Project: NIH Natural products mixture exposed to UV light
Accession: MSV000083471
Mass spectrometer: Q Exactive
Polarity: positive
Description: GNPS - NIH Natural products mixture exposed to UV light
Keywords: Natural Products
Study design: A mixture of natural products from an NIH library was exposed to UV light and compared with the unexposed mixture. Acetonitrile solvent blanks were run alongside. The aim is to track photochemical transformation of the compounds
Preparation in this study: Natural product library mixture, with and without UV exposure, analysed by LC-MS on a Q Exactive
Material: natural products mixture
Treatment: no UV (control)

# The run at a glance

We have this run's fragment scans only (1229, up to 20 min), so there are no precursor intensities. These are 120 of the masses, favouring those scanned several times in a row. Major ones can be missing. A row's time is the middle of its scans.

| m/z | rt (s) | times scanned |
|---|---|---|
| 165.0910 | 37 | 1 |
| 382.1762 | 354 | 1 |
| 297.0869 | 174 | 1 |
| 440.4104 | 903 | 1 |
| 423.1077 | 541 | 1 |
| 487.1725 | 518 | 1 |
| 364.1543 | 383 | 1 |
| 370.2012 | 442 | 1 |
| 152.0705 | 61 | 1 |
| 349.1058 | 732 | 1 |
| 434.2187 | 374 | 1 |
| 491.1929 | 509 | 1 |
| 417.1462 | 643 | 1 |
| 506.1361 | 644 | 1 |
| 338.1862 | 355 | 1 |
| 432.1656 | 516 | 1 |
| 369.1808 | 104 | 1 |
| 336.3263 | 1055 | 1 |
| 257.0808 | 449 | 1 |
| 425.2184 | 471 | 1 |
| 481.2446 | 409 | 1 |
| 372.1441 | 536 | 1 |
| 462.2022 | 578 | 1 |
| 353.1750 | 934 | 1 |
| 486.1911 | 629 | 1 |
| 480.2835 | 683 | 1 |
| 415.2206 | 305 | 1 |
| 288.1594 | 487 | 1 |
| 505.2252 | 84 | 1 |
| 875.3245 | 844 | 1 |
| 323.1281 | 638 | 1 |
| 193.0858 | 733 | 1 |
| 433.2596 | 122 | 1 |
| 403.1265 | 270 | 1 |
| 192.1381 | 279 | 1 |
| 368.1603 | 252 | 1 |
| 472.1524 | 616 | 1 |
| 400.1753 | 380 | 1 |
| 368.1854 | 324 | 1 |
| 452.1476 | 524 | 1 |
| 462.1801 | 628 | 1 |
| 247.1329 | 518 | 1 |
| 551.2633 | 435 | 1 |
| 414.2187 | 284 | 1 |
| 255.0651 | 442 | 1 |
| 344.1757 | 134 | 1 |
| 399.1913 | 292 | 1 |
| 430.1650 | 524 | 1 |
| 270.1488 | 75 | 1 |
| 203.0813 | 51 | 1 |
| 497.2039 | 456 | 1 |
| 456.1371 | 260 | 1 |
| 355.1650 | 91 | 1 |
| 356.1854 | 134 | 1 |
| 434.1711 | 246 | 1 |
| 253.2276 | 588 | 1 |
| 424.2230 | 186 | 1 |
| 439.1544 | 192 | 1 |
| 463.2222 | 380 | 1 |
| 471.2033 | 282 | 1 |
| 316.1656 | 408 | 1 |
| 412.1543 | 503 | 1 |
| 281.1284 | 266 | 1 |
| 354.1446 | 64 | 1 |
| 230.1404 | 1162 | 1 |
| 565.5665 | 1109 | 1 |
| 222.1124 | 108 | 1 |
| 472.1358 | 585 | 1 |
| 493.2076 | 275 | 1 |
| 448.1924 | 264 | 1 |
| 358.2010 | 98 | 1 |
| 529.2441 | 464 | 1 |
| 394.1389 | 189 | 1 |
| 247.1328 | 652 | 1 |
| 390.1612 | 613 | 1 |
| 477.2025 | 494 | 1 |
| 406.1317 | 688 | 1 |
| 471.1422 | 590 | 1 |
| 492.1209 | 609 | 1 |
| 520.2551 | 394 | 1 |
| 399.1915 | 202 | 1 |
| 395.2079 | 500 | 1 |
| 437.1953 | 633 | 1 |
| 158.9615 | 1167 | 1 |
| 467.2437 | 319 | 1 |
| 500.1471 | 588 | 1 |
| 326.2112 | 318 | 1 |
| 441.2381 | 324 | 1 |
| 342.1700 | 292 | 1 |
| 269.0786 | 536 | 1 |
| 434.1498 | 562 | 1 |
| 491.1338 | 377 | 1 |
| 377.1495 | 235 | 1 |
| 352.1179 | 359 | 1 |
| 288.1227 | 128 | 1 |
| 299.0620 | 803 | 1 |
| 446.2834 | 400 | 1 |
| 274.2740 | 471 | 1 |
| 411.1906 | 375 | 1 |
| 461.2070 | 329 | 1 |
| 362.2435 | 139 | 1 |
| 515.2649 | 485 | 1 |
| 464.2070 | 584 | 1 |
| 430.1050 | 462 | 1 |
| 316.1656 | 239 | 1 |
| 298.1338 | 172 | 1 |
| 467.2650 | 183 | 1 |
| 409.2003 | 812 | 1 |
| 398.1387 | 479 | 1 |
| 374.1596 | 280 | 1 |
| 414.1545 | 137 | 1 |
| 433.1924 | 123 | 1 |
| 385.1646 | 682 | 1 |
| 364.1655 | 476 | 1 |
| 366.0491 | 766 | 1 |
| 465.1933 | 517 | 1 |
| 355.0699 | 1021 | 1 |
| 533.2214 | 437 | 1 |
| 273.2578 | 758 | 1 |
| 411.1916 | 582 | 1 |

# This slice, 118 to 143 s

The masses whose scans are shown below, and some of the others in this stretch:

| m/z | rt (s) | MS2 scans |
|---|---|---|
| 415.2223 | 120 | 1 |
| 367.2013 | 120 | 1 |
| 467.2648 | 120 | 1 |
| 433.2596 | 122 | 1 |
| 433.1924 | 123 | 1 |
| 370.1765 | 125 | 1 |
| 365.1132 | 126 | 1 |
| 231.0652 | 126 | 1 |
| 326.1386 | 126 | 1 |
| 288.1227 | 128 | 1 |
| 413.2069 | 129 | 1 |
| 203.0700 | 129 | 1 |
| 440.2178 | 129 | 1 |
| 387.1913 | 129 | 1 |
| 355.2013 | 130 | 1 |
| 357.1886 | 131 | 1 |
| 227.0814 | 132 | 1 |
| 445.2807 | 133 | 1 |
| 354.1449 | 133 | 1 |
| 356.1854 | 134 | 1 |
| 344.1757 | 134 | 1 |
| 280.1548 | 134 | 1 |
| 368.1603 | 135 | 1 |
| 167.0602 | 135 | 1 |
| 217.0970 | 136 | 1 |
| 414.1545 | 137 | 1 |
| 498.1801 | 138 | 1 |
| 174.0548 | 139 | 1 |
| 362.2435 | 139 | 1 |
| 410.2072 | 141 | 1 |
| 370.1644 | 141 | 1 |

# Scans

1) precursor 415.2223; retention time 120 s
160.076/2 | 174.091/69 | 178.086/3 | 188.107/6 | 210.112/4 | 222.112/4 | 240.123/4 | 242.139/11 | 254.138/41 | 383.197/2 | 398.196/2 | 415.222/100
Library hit: Methyle reserpate; C23H30N2O5; [M+H]+; COC(=O)C1C2CC3c4[nH]c5cc(OC)ccc5c4CCN3CC2CC(O)C1OC.
Assigned peaks: 160.076 C10H10NO+; 174.091 C11H12NO+; 178.086 C10H12NO2+; 188.107 C12H14NO+; 210.112 C11H16NO3+; 222.112 C12H16NO3+; 240.123 C12H18NO4+; 242.139 C12H20NO4+; 254.138 C13H20NO4+; 383.197 C22H27N2O4+ (loss of CH4O); 398.196 C23H28NO5+ (loss of NH3); 415.222 C23H31N2O5+ precursor

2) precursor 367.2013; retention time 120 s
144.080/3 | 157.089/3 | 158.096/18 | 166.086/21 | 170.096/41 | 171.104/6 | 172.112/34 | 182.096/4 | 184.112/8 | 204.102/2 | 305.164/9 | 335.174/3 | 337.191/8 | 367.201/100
Putatively Voachalotine (C22H26N2O3, [M+H]+): CC=C1CN2C3CC1C(CO)(C(=O)OC)C2Cc1c3n(C)c2ccccc12.
Assigned peaks: 144.080 C10H10N+; 158.096 C11H12N+; 166.086 C9H12NO2+; 170.096 C12H12N+; 171.104 C12H13N+•; 172.112 C12H14N+; 182.096 C13H12N+; 184.112 C13H14N+; 305.164 C20H21N2O+ (loss of C2H6O2); 337.191 C21H25N2O2+ (loss of CH2O); 367.201 C22H27N2O3+ precursor

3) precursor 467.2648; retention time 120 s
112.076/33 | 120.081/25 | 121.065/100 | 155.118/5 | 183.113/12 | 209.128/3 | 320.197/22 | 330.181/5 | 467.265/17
Level 2: C26H34N4O4 | [M+H]+ | COc1ccc(CNC(=O)C(C)NC(=O)C2CCN(C(=O)C(N)Cc3ccccc3)CC2)cc1.
Assigned peaks: 112.076 C6H10NO+; 120.081 C8H10N+ phenylalanine immonium; 121.065 C8H9O+ methoxybenzyl; 155.118 C8H15N2O+; 183.113 C9H15N2O2+; 209.128 C11H17N2O2+ (*NC(C)C(=O)NCc1ccc(OC)cc1); 320.197 C17H26N3O3+ (*N1CCC(C(=O)NC(C)C(=O)NCc2ccc(OC)cc2)CC1); 330.181 C18H24N3O3+ (*C(=O)C(C)NC(=O)C1CCN(C(=O)C(N)Cc2ccccc2)CC1); 467.265 C26H35N4O4+ precursor

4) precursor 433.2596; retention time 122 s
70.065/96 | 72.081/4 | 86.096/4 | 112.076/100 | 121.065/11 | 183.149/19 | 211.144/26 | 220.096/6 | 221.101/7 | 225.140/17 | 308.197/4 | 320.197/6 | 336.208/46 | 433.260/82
[M+H]+ of C23H33FN4O3; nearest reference CC(C)C(NC(=O)C1CCN(C(=O)C2CCCN2)CC1)C(=O)NCc1ccc(F)cc1, or a close isomer.
Assigned peaks: 112.076 C6H10NO+; 183.149 C10H19N2O+; 225.140 C12H18FN2O+; 308.197 C16H26N3O3+; 336.208 C18H27FN3O2+ (loss of C5H7NO); 433.260 C23H34FN4O3+ precursor

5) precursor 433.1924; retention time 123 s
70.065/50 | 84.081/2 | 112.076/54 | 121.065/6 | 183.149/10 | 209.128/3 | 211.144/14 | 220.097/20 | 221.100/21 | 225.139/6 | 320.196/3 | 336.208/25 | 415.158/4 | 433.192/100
By mass alone: 121.065 C8H9O+, 112.076 C6H10NO+, 70.065 C4H8N+. Often a marker: 70.065 (proline immonium); isomers are possible.

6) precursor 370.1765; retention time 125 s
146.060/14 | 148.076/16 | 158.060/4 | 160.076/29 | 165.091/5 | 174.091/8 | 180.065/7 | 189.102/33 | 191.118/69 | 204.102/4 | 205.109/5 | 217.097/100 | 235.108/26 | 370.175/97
[M+H]+ of C20H23N3O4; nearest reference COc1ccc(NC(=O)N2CC3CC(C2)c2cccc(=O)n2C3)c(OC)c1, or a close isomer. The isomer COc1ccc(OC)c(NC(=O)N2CC3CC(C2)c2cccc(=O)n2C3)c1 fits about as well.
Assigned peaks: 146.060 C9H8NO+; 148.076 C9H10NO+; 158.060 C10H8NO+; 160.076 C10H10NO+; 174.091 C11H12NO+; 180.065 C9H10NO3+; 189.102 C11H13N2O+; 191.118 C11H15N2O+; 217.097 C12H13N2O2+; 235.108 C12H15N2O3+; 370.175 C20H24N3O4+ precursor

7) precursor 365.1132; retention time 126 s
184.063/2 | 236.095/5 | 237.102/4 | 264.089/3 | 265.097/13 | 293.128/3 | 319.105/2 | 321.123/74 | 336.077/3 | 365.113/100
Tentatively 10-Hydroxycamptothecin, CCC1(O)C(=O)OCc2c1cc1n(c2=O)Cc2cc3cc(O)ccc3nc2-1 (C20H16N2O5, [M+H]+).
Assigned peaks: 237.102 C15H13N2O+; 265.097 C16H13N2O2+; 293.128 C18H17N2O2+ (loss of C2O3); 321.123 C19H17N2O3+ (loss of CO2); 365.113 C20H17N2O5+ precursor
Candidates for C20H16N2O5 [M+H]+, with the chance of each: 10-Hydroxycamptothecin, CCC1(O)C(=O)OCc2c1cc1n(c2=O)Cc2cc3cc(O)ccc3nc2-1, p=0.68; other, p=0.32

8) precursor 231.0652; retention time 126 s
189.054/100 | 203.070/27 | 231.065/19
Composition C13H11O4+; not identified further.
Assigned peaks: 189.054 C11H9O3+ (loss of C2H2O); 203.070 C12H11O3+ (loss of CO); 231.065 C13H11O4+ precursor

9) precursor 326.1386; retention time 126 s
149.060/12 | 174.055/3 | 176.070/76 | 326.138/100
Tentatively Nandinine, COc1ccc2c(c1O)CN1CCc3cc4c(cc3C1C2)OCO4 or a related isomer (C19H19NO4, [M+H]+). Likely class: Protoberberine alkaloids and derivatives.
Assigned peaks: 149.060 C9H9O2+; 174.055 C10H8NO2+; 176.070 C10H10NO2+; 326.138 C19H20NO4+ precursor

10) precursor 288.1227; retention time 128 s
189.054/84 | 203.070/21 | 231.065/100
Composition C16H18NO4+; not identified further.
Assigned peaks: 189.054 C11H9O3+ (loss of C5H9NO); 203.070 C12H11O3+ (loss of C4H7NO); 231.065 C13H11O4+ (loss of C3H7N)

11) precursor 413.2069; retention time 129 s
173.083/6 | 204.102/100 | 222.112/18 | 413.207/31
Tentatively Reserpiline, COC(=O)C1=COC(C)C2CN3CCc4c([nH]c5cc(OC)c(OC)cc45)C3CC12 (C23H28N2O5, [M+H]+).
Assigned peaks: 204.102 C12H14NO2+; 222.112 C12H16NO3+; 413.207 C23H29N2O5+ precursor
Candidates for C23H28N2O5 [M+H]+, with the chance of each: Reserpiline, COC(=O)C1=COC(C)C2CN3CCc4c([nH]c5cc(OC)c(OC)cc45)C3CC12, p=0.59; other, p=0.41

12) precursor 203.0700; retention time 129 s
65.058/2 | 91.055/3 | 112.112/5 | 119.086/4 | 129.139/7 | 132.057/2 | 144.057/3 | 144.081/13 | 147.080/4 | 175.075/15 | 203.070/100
Best ion formula, uncertain: C12H11O3+. Possibly formed in the source.
Assigned peaks: 91.055 C7H7+; 119.086 C9H11+ (loss of C3O3); 132.057 C9H8O+•; 144.057 C10H8O+•; 147.080 C10H11O+ (loss of C2O2); 175.075 C11H11O2+ (loss of CO); 203.070 C12H11O3+ precursor

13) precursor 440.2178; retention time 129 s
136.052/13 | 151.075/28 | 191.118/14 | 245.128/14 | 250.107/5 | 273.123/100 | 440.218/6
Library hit: COc1cccc(CNC(=O)CCC(=O)N2CC3CC(C2)c2cccc(=O)n2C3)c1OC; C24H29N3O5; [M+H]+.
Assigned peaks: 136.052 C8H8O2+•; 151.075 C9H11O2+ (*Cc1cccc(OC)c1OC); 191.118 C11H15N2O+ (*N1CC2CC(C1)c1cccc(=O)n1C2); 245.128 C14H17N2O2+ (*CCC(=O)N1CC2CC(C1)c1cccc(=O)n1C2); 250.107 C13H16NO4+ (*C(=O)CCC(=O)NCc1cccc(OC)c1OC); 273.123 C15H17N2O3+ (*C(=O)CCC(=O)N1CC2CC(C1)c1cccc(=O)n1C2); 440.218 C24H30N3O5+ precursor

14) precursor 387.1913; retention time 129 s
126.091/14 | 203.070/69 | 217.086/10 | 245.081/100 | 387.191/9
Tentatively COc1ccc2c(C)c(CCC(=O)NCCCN3CCCC3=O)c(=O)oc2c1 or a related isomer (C21H26N2O5, [M+H]+).
Assigned peaks: 126.091 C7H12NO+; 203.070 C12H11O3+; 217.086 C13H13O3+; 245.081 C14H13O4+; 387.191 C21H27N2O5+ precursor
Candidates for C21H26N2O5 [M+H]+, with the chance of each: COc1ccc2c(C)c(CCC(=O)NCCCN3CCCC3=O)c(=O)oc2c1, p=0.18; Cc1c(CCC(=O)NCCCN2CCCC2=O)c(=O)oc2c(C)c(O)ccc12, p=0.05; other, p=0.77

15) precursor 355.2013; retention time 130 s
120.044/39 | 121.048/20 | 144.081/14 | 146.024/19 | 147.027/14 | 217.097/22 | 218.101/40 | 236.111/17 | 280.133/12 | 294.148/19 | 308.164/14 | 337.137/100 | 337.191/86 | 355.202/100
Best ion formula, uncertain: C21H27N2O3+.
Assigned peaks: 120.044 C7H6NO+; 144.081 C10H10N+; 217.097 C12H13N2O2+; 280.133 C18H18NO2+ (loss of C3H9NO); 294.148 C19H20NO2+ (loss of C2H7NO); 308.164 C20H22NO2+ (loss of CH5NO); 337.191 C21H25N2O2+ (loss of H2O); 355.202 C21H27N2O3+ precursor

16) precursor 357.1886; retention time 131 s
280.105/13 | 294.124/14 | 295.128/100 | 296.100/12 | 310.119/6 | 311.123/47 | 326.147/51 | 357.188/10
Composition C21H26NO4+; not identified further. The selected precursor is its M+1 isotope peak.

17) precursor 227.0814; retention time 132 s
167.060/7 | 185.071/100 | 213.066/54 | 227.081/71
Tentatively methyl 9H-pyrido[3,4-b]indole-3-carboxylate, COC(=O)c1cc2c(cn1)[nH]c1ccccc12 (C13H10N2O2, [M+H]+).
Assigned peaks: 167.060 C11H7N2+ (loss of C2H4O2); 185.071 C11H9N2O+ (loss of C2H2O); 213.066 C12H9N2O2+ (loss of CH2); 227.081 C13H11N2O2+ precursor
Candidates for C13H10N2O2 [M+H]+, with the chance of each: methyl 9H-pyrido[3,4-b]indole-3-carboxylate, COC(=O)c1cc2c(cn1)[nH]c1ccccc12, p=0.63; COC(=O)c1nccc2c1[nH]c1ccccc12, p=0.12; other, p=0.25

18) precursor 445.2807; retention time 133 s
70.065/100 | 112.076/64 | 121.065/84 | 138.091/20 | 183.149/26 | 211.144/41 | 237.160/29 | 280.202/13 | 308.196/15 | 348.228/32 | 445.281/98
[M+H]+ of C24H36N4O4; probably COc1ccccc1CNC(=O)C(NC(=O)C1CCN(C(=O)C2CCCN2)CC1)C(C)C or a near isomer.
Assigned peaks: 70.065 C4H8N+; 112.076 C6H10NO+; 121.065 C8H9O+; 138.091 C8H12NO+; 183.149 C10H19N2O+; 211.144 C11H19N2O2+; 237.160 C13H21N2O2+; 280.202 C15H26N3O2+; 308.196 C16H26N3O3+; 348.228 C19H30N3O3+ (loss of C5H7NO); 445.281 C24H37N4O4+ precursor
Candidates for C24H36N4O4 [M+H]+, with the chance of each: COc1ccccc1CNC(=O)C(NC(=O)C1CCN(C(=O)C2CCCN2)CC1)C(C)C, p=0.35; other, p=0.65

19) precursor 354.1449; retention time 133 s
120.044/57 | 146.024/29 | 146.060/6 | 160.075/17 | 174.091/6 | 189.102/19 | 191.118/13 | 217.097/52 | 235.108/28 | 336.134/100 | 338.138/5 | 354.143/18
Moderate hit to 2-{[(1S,9S)-6-oxo-7,11-diazatricyclo[7.3.1.0,2,7]trideca-2,4-diene-11-carbonyl]amino}benzoic acid, O=C(O)c1ccccc1NC(=O)N1CC2CC(C1)c1cccc(=O)n1C2; C19H19N3O4 as [M+H]+. The formula is firmer than the structure. The isomer O=C(O)c1cccc(NC(=O)N2CC3CC(C2)c2cccc(=O)n2C3)c1 fits about as well.
Assigned peaks: 120.044 C7H6NO+; 146.060 C9H8NO+; 160.075 C10H10NO+; 174.091 C11H12NO+; 189.102 C11H13N2O+; 191.118 C11H15N2O+; 217.097 C12H13N2O2+; 235.108 C12H15N2O3+; 336.134 C19H18N3O3+ (loss of H2O); 354.143 C19H20N3O4+ precursor

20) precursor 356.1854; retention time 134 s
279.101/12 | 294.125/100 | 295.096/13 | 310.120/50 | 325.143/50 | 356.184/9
Putatively Glaucine (C21H25NO4, [M+H]+): COc1cc2c(cc1OC)-c1c(OC)c(OC)cc3c1C(C2)N(C)CC3.
Assigned peaks: 279.101 C18H15O3+; 294.125 C19H18O3+•; 310.120 C19H18O4+•; 325.143 C20H21O4+ (loss of CH5N); 356.184 C21H26NO4+ precursor

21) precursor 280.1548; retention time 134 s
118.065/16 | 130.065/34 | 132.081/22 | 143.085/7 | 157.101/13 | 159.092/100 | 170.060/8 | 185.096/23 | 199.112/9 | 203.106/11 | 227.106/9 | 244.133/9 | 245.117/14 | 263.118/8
Precursor loses H2O + NH3 to 245.117. By mass alone: 159.092 C10H11N2+, 157.101 C12H13+, 143.085 C11H11+, 132.081 C9H10N+, 130.065 C9H8N+, 118.065 C8H8N+. Often a marker: 159.092 (tryptophan immonium), 130.065 (indole methylene); isomers are possible.

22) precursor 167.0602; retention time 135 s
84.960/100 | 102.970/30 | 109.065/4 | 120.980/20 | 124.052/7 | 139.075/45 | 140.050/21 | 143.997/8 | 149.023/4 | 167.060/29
Precursor loses HCN to 140.050. By mass alone: 140.050 C10H6N+.

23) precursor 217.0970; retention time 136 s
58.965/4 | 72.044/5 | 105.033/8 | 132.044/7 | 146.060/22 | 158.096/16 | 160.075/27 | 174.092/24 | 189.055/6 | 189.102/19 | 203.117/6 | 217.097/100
Ion C12H13N2O2+, likely [M+H]+ of C12H12N2O2; structure open.
Assigned peaks: 72.044 C3H6NO+; 105.033 C7H5O+; 132.044 C8H6NO+ (loss of C4H7NO); 146.060 C9H8NO+ (loss of C3H5NO); 158.096 C11H12N+ (loss of CHNO2); 160.075 C10H10NO+ (loss of C2H3NO); 174.092 C11H12NO+ (loss of HNCO); 189.102 C11H13N2O+ (loss of CO); 217.097 C12H13N2O2+ precursor

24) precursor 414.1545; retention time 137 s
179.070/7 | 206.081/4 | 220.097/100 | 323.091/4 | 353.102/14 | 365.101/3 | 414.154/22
C22H23NO7, seen as [M+H]+. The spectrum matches Noscapine, COc1ccc2c(c1OC)C(=O)OC2C1c2c(cc3c(c2OC)OCO3)CCN1C (MSI level 2).
Assigned peaks: 179.070 C10H11O3+; 206.081 C11H12NO3+; 220.097 C12H14NO3+ (*C1c2c(cc3c(c2OC)OCO3)CCN1C); 323.091 C19H15O5+ (loss of C3H9NO2); 353.102 C20H17O6+ (loss of C2H7NO); 365.101 C21H17O6+; 414.154 C22H24NO7+ precursor

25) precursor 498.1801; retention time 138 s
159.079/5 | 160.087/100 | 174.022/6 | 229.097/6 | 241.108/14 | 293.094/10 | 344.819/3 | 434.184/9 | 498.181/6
Ion C24H28N5O5S+, likely [M+H]+ of C24H27N5O5S; structure open.
Assigned peaks: 160.087 C9H10N3+; 174.022 C6H8NO3S+; 241.108 C13H13N4O+; 293.094 C12H15N5O2S+•; 498.181 C24H28N5O5S+ precursor
Candidates for C24H27N5O5S [M+H]+, with the chance of each: CS(=O)CCC(NC(=O)N1CCn2c1nc1ccccc12)C(=O)NC(Cc1ccccc1)C(=O)O (in silico), p=0.17; other, p=0.83

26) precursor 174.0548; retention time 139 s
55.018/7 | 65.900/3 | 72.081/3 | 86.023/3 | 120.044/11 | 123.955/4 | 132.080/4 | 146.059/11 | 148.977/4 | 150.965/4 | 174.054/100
Ion C10H8NO2+, likely [M+H]+ of C10H7NO2; structure open.
Assigned peaks: 55.018 C3H3O+; 120.044 C7H6NO+ (loss of C3H2O); 146.059 C9H8NO+ (loss of CO); 174.054 C10H8NO2+ precursor

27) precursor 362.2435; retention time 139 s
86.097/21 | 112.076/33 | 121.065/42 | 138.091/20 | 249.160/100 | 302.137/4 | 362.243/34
Ion C20H32N3O3+, likely [M+H]+ of C20H31N3O3; structure open.
Assigned peaks: 86.097 C5H12N+; 112.076 C6H10NO+; 121.065 C8H9O+; 138.091 C8H12NO+; 249.160 C14H21N2O2+; 362.243 C20H32N3O3+ precursor
Candidates for C20H31N3O3 [M+H]+, with the chance of each: COc1ccc(CNC(=O)C2CCN(C(=O)C(N)CC(C)C)CC2)cc1, p=0.13; CCC(C)C(N)C(=O)N1CCC(C(=O)NCc2ccc(OC)cc2)CC1 (in silico), p=0.05; other, p=0.82

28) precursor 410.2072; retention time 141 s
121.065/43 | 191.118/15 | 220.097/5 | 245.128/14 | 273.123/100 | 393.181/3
Tentatively COc1ccccc1CNC(=O)CCC(=O)N1CC2CC(C1)c1cccc(=O)n1C2 (C23H27N3O4, [M+H]+). Likely class: Lupin alkaloids.
Assigned peaks: 121.065 C8H9O+; 191.118 C11H15N2O+; 220.097 C12H14NO3+; 245.128 C14H17N2O2+; 273.123 C15H17N2O3+
Candidates for C23H27N3O4 [M+H]+, with the chance of each: COc1ccccc1CNC(=O)CCC(=O)N1CC2CC(C1)c1cccc(=O)n1C2, p=0.51; other, p=0.49

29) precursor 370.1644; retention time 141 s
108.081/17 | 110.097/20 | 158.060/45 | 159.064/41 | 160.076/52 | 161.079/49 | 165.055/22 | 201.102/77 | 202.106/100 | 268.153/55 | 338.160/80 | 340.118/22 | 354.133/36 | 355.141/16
By mass alone: 110.097 C7H12N+, 108.081 C7H10N+.

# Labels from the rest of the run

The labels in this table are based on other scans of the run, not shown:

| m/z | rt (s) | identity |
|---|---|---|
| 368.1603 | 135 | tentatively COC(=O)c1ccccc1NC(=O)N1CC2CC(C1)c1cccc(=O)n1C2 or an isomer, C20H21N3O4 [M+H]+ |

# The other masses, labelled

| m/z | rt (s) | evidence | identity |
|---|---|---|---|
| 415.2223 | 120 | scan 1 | putatively Methyle reserpate, C23H30N2O5 [M+H]+ |
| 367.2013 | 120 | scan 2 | putatively Voachalotine, C22H26N2O3 [M+H]+ |
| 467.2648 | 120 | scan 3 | putatively COc1ccc(CNC(=O)C(C)NC(=O)C2CCN(C(=O)C(N)Cc3ccccc3)CC2)cc1, C26H34N4O4 [M+H]+ |
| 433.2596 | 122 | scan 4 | tentatively CC(C)C(NC(=O)C1CCN(C(=O)C2CCCN2)CC1)C(=O)NCc1ccc(F)cc1 or an isomer, C23H33FN4O3 [M+H]+ |
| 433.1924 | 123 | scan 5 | unknown |
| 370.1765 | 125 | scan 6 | tentatively COc1ccc(NC(=O)N2CC3CC(C2)c2cccc(=O)n2C3)c(OC)c1 or an isomer, C20H23N3O4 [M+H]+ |
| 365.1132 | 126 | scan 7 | tentatively 10-Hydroxycamptothecin, C20H16N2O5 [M+H]+ |
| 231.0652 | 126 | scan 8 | C13H11O4+ |
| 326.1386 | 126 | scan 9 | tentatively Nandinine or an isomer, C19H19NO4 [M+H]+ |
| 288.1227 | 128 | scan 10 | C16H18NO4+ |
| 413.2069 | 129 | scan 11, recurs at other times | tentatively Reserpiline, C23H28N2O5 [M+H]+ (perhaps background, or a peak's tail) |
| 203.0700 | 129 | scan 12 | tentatively C12H11O3+ |
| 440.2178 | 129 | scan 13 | putatively COc1cccc(CNC(=O)CCC(=O)N2CC3CC(C2)c2cccc(=O)n2C3)c1OC, C24H29N3O5 [M+H]+ |
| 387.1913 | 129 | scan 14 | tentatively COc1ccc2c(C)c(CCC(=O)NCCCN3CCCC3=O)c(=O)oc2c1 or an isomer, C21H26N2O5 [M+H]+ |
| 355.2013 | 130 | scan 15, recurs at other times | tentatively C21H27N2O3+ (perhaps background, or a peak's tail) |
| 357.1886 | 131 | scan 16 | perhaps an isotope peak of C21H26NO4+ |
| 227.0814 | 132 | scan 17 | tentatively methyl 9H-pyrido[3,4-b]indole-3-carboxylate, C13H10N2O2 [M+H]+ |
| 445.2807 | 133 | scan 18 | likely COc1ccccc1CNC(=O)C(NC(=O)C1CCN(C(=O)C2CCCN2)CC1)C(C)C or an isomer, C24H36N4O4 [M+H]+ |
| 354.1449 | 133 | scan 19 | tentatively 2-{[(1S,9S)-6-oxo-7,11-diazatricyclo[7.3.1.0,2,7]trideca-2,4-diene-11-carbonyl]amino}benzoic acid or an isomer, C19H19N3O4 [M+H]+ |
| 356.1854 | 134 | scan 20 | putatively Glaucine, C21H25NO4 [M+H]+ |
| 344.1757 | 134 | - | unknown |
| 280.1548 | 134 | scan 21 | unknown |
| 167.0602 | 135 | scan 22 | unknown |
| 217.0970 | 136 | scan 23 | probably C12H12N2O2 [M+H]+ |
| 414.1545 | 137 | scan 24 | putatively Noscapine, C22H23NO7 [M+H]+ |
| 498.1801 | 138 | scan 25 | probably C24H27N5O5S [M+H]+ |
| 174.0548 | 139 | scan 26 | probably C10H7NO2 [M+H]+ |
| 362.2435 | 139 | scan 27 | probably C20H31N3O3 [M+H]+ |
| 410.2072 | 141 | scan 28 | tentatively COc1ccccc1CNC(=O)CCC(=O)N1CC2CC(C1)c1cccc(=O)n1C2, C23H27N3O4 [M+H]+ |
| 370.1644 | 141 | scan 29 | unknown |